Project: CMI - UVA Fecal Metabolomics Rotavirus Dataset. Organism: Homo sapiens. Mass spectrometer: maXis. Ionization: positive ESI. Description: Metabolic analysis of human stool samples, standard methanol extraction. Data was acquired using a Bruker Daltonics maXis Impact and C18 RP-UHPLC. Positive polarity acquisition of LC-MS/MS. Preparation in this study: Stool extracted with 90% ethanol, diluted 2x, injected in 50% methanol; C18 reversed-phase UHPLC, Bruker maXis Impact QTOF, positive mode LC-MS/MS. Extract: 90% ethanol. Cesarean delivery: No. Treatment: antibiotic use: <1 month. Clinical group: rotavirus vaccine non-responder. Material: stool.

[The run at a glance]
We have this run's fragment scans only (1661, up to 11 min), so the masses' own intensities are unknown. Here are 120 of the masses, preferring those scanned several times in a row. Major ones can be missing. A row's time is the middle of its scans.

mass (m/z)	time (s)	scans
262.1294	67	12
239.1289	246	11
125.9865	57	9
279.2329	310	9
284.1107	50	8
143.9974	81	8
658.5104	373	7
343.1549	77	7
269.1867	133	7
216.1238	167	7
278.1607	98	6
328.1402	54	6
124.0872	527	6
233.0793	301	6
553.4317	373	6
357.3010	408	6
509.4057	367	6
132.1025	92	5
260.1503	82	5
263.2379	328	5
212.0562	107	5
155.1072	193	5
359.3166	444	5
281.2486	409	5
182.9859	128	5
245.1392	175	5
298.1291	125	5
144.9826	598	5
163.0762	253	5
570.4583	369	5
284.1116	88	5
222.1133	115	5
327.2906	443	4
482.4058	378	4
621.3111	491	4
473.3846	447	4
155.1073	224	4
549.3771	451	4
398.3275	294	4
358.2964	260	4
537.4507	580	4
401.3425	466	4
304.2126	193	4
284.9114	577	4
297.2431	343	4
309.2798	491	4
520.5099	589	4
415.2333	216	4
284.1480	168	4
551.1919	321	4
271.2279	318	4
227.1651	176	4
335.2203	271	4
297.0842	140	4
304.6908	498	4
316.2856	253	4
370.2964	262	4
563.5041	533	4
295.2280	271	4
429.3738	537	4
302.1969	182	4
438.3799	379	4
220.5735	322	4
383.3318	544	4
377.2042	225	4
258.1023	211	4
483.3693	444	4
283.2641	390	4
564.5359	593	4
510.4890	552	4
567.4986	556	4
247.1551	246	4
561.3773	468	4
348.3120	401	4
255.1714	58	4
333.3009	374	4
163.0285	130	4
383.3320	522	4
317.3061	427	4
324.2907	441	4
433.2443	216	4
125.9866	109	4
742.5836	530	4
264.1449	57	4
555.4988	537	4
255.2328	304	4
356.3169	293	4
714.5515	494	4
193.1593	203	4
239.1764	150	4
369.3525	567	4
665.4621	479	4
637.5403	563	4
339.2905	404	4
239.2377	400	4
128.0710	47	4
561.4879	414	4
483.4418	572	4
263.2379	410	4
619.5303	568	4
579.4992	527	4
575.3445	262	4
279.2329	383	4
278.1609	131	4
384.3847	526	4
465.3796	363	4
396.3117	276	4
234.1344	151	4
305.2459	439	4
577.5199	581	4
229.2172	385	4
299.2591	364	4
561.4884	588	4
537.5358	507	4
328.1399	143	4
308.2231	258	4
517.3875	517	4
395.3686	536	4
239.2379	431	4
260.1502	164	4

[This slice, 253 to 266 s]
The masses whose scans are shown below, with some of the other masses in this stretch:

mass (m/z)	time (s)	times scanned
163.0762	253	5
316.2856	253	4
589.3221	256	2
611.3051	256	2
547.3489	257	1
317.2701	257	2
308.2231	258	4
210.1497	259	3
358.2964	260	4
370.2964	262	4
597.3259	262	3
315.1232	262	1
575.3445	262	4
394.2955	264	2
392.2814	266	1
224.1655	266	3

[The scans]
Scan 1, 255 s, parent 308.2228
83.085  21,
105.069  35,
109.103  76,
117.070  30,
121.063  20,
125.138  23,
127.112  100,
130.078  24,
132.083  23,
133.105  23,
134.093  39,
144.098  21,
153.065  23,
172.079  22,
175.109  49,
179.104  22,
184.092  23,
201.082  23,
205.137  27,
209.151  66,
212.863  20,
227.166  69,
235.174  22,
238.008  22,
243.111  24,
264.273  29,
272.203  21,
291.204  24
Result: The ion is C18H30NO3+. Some main peaks are unassigned, so the spectrum may be mixed.

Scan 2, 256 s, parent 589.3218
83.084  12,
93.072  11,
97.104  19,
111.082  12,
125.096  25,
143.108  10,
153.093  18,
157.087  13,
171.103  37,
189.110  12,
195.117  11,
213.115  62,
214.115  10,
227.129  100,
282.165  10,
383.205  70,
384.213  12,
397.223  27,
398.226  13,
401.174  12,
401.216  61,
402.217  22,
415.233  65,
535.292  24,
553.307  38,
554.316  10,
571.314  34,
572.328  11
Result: Best ion formula, uncertain: C29H49O12+.
Fragment ions:
  571.314: C29H47O11+
  535.292: C29H43O9+
  415.233: C21H35O8+
  401.216: C20H33O8+
  397.223: C21H33O7+
  384.213: C20H32O7+•
  383.205: C20H31O7+
  227.129: C12H19O4+
  195.117: C15H15+
  171.103: C9H15O3+
  157.087: C8H13O3+
  125.096: C8H13O+

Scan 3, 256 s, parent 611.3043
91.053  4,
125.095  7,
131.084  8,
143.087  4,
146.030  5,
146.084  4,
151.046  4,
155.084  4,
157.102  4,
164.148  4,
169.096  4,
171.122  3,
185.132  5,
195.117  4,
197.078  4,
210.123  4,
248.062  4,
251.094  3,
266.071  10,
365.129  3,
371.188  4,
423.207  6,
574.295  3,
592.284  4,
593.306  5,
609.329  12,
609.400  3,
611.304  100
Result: The ion is C29H48NaO12+. This ion alone may not settle the call.

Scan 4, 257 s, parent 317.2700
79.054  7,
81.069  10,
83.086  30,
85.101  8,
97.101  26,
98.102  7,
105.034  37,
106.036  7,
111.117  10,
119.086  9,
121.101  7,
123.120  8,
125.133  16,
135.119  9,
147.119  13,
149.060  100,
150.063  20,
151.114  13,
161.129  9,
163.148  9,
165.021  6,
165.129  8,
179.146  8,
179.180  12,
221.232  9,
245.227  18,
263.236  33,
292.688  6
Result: C18H37O4+; most likely C18H36O4 as [M+H]+. No structure assigned.

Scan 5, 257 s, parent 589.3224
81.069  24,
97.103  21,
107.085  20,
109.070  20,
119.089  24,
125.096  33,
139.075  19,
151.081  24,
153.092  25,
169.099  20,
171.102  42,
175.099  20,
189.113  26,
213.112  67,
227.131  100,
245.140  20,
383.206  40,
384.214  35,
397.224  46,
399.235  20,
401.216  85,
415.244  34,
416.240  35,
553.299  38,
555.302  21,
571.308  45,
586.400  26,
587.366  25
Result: The ion is C29H49O12+. This scan alone may not settle the call.

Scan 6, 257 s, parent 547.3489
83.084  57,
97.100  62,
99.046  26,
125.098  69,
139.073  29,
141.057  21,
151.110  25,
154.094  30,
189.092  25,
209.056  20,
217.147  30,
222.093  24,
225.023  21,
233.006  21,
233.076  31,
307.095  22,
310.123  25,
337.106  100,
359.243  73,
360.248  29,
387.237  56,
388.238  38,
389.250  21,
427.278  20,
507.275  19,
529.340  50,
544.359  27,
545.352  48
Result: The ion is C28H51O10+. This scan alone may not settle the call. Some main peaks are unassigned, so the spectrum may be mixed.

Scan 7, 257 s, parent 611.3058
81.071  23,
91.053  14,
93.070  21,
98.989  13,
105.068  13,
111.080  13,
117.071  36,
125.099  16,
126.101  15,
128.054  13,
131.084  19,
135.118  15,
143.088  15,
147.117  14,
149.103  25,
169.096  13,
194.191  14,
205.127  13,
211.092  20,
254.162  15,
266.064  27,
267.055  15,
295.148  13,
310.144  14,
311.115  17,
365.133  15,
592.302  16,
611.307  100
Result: The ion is C29H48NaO12+. This ion alone may not settle the call.

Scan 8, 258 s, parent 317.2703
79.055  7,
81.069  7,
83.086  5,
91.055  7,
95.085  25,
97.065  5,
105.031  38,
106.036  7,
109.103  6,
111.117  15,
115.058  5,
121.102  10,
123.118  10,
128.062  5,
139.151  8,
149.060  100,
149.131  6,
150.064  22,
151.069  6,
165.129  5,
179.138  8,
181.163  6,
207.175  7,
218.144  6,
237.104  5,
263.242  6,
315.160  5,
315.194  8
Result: Best ion formula, uncertain: C18H37O4+. This scan alone may not settle the call.

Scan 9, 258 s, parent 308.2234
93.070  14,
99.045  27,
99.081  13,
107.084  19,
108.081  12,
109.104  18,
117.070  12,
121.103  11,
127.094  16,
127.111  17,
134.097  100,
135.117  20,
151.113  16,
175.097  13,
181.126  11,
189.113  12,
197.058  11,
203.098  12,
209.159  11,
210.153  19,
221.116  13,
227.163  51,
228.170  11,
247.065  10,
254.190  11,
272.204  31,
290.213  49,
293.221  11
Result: C18H30NO3+; most likely C18H29NO3 as [M+H]+. No structure assigned.

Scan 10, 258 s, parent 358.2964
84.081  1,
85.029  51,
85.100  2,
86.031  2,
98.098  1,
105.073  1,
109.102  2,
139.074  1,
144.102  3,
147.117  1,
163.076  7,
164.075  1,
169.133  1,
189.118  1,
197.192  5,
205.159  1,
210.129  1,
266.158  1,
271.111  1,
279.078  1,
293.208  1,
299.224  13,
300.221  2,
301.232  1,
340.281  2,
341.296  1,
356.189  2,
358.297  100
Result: Level 3: CAR 13:0 | C20H39NO4 | [M+H]+.
Fragment ions:
  358.297: C20H40NO4+ precursor
  163.076: C10H11O2+
  144.102: C7H14NO2+
  85.029: C4H5O2+

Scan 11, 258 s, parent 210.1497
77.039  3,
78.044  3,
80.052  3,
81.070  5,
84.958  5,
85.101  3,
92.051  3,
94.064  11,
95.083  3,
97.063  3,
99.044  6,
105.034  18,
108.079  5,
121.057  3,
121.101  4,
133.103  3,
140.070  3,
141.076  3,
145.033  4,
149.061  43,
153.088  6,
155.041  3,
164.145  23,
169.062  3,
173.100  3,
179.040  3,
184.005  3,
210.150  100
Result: Best ion formula, uncertain: C12H20NO2+.

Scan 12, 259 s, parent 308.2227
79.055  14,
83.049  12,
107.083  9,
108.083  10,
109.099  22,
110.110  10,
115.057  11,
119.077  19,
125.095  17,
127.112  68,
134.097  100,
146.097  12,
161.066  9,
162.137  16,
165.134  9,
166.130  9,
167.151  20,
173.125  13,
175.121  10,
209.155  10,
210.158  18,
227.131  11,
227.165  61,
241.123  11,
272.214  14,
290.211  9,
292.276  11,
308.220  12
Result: C18H30NO3+; most likely C18H29NO3 as [M+H]+. No structure assigned.
Fragment ions:
  308.220: C18H30NO3+ precursor
  290.211: C18H28NO2+
  227.165: C13H23O3+
  146.097: C10H12N+
  134.097: C9H12N+
  127.112: C8H15O+
  83.049: C5H7O+
  79.055: C6H7+

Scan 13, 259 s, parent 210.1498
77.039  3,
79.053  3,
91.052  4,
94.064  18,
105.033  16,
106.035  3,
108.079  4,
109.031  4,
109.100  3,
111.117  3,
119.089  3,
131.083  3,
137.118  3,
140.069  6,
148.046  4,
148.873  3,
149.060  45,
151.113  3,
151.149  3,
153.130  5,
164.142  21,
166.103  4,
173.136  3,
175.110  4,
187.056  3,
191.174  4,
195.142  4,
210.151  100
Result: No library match. No formula scored well. Fragments with one fitting formula: 151.149 C11H19+, 111.117 C8H15+, 77.039 C6H5+.

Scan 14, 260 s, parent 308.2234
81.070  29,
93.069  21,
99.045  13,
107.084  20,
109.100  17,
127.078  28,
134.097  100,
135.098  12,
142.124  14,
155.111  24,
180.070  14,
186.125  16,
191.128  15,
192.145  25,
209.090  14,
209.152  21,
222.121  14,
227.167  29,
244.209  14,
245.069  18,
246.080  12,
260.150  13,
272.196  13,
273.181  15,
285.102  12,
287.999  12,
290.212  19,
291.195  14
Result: C18H30NO3+; most likely C18H29NO3 as [M+H]+. No structure assigned. Some main peaks are unassigned, so the spectrum may be mixed.

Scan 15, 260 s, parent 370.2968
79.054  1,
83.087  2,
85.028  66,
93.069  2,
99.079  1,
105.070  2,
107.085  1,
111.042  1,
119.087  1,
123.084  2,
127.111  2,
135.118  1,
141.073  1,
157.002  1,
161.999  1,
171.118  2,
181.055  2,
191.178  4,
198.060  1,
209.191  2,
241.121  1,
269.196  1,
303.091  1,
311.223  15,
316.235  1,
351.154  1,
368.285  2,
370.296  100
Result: The ion is C21H40NO4+. This scan alone may not settle the call.
Fragment ions:
  370.296: C21H40NO4+ precursor
  311.223: C18H31O4+
  85.028: C4H5O2+

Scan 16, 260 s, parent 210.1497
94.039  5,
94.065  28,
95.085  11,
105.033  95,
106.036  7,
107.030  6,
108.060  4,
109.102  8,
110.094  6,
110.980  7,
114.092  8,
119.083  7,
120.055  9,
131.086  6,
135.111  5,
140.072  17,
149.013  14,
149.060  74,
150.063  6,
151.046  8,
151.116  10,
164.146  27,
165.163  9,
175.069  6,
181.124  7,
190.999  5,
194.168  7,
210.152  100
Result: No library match. Formula candidates: C12H20NO2+ 0.33. Fragments with one fitting formula: 140.072 C7H10NO2+, 94.065 C6H8N+.

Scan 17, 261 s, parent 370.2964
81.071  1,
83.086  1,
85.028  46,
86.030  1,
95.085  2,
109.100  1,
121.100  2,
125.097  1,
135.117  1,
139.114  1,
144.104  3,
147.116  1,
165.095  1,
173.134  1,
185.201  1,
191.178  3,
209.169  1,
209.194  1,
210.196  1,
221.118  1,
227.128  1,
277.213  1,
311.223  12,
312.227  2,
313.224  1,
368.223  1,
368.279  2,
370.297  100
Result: The ion is C21H40NO4+. This scan alone may not settle the call.
Fragment ions:
  370.297: C21H40NO4+ precursor
  311.223: C18H31O4+
  85.028: C4H5O2+

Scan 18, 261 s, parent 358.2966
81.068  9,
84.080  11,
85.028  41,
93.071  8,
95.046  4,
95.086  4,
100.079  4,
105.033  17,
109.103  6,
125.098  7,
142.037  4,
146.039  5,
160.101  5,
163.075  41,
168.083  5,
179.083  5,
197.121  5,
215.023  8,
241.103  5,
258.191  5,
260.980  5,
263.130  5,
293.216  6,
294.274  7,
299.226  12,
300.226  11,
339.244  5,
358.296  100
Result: Best ion formula, uncertain: C20H40NO4+.

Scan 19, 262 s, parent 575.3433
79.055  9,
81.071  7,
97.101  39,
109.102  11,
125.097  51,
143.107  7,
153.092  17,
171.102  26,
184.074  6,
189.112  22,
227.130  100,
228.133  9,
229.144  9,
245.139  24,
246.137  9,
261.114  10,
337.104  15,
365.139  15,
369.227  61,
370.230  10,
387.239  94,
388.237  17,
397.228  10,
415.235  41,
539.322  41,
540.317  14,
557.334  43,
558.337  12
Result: C29H51O11+; most likely C29H50O11 as [M+H]+. No structure assigned. Likely class: Glycerolipids.
Fragment ions:
  557.334: C29H49O10+
  539.322: C29H47O9+
  387.239: C20H35O7+
  369.227: C20H33O6+
  261.114: C15H17O4+
  245.139: C12H21O5+
  229.144: C12H21O4+
  189.112: C9H17O4+
  171.102: C9H15O3+
  153.092: C9H13O2+
  143.107: C8H15O2+
  125.097: C8H13O+
  109.102: C8H13+
  97.101: C7H13+
  81.071: C6H9+
  79.055: C6H7+

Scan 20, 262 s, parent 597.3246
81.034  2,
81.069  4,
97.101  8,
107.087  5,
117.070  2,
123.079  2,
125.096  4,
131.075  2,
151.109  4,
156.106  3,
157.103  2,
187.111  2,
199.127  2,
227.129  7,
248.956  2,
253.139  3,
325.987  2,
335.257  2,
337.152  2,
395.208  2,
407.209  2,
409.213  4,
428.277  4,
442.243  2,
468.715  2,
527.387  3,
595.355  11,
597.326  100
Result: Elutes with scan 19, and the two masses fit one molecule, C29H50O11, as [M+H]+ there and [M+Na]+ here. That would make the ion C29H50NaO11+.

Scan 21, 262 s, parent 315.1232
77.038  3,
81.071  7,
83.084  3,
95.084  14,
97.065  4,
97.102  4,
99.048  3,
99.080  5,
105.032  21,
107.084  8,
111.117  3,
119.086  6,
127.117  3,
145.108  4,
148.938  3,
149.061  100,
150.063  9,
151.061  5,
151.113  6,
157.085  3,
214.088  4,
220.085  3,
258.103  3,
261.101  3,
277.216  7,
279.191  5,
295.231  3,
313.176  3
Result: [M+H]+ of C18H18O5; probably Diethylene glycol dibenzoate, O=C(OCCOCCOC(=O)c1ccccc1)c1ccccc1 or a near isomer.
Chance of each structure for C18H18O5 [M+H]+:
  Diethylene glycol dibenzoate, O=C(OCCOCCOC(=O)c1ccccc1)c1ccccc1, p=43%
  not listed, p=57%
Fragment ions:
  151.061: C5H11O5+
  149.061: C9H9O2+
  119.086: C9H11+
  99.080: C6H11O+
  97.102: C7H13+
  97.065: C6H9O+
  81.071: C6H9+

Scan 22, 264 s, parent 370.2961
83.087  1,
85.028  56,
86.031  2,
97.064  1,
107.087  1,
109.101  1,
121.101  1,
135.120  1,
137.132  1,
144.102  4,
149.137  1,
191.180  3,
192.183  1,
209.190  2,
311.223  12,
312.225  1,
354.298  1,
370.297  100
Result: [M+H]+ of CAR 14:1, C21H39NO4 (rule-based lipid annotation).
Fragment ions:
  370.297: C21H40NO4+ precursor
  311.223: C18H31O4+
  209.190: C14H25O+
  191.180: C14H23+
  144.102: C7H14NO2+
  85.028: C4H5O2+

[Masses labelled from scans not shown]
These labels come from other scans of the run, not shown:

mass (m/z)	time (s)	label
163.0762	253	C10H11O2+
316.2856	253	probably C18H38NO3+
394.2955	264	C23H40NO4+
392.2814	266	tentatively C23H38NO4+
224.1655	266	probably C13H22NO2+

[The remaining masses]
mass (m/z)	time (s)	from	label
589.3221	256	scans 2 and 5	tentatively C29H49O12+
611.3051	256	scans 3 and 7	probably C29H48NaO12+
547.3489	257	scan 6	probably C28H51O10+ (the spectrum may be mixed)
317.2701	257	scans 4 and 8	probably C18H36O4 [M+H]+
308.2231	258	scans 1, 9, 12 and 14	probably C18H29NO3 [M+H]+
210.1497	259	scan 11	tentatively C12H20NO2+
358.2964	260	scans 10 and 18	CAR 13:0, C20H39NO4 [M+H]+
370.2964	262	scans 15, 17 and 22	CAR 14:1, C21H39NO4 [M+H]+
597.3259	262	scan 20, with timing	probably [M+Na]+ of the molecule that gives 575.3445 (C29H50O11)
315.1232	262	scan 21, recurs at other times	likely Diethylene glycol dibenzoate or an isomer, C18H18O5 [M+H]+, usually a lab contaminant (perhaps background, or a peak's tail)
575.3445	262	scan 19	probably C29H50O11 [M+H]+

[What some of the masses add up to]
- At 262 s, 2 masses probably come from one molecule, C29H50O11: 575.3445 [M+H]+ and 597.3259 [M+Na]+.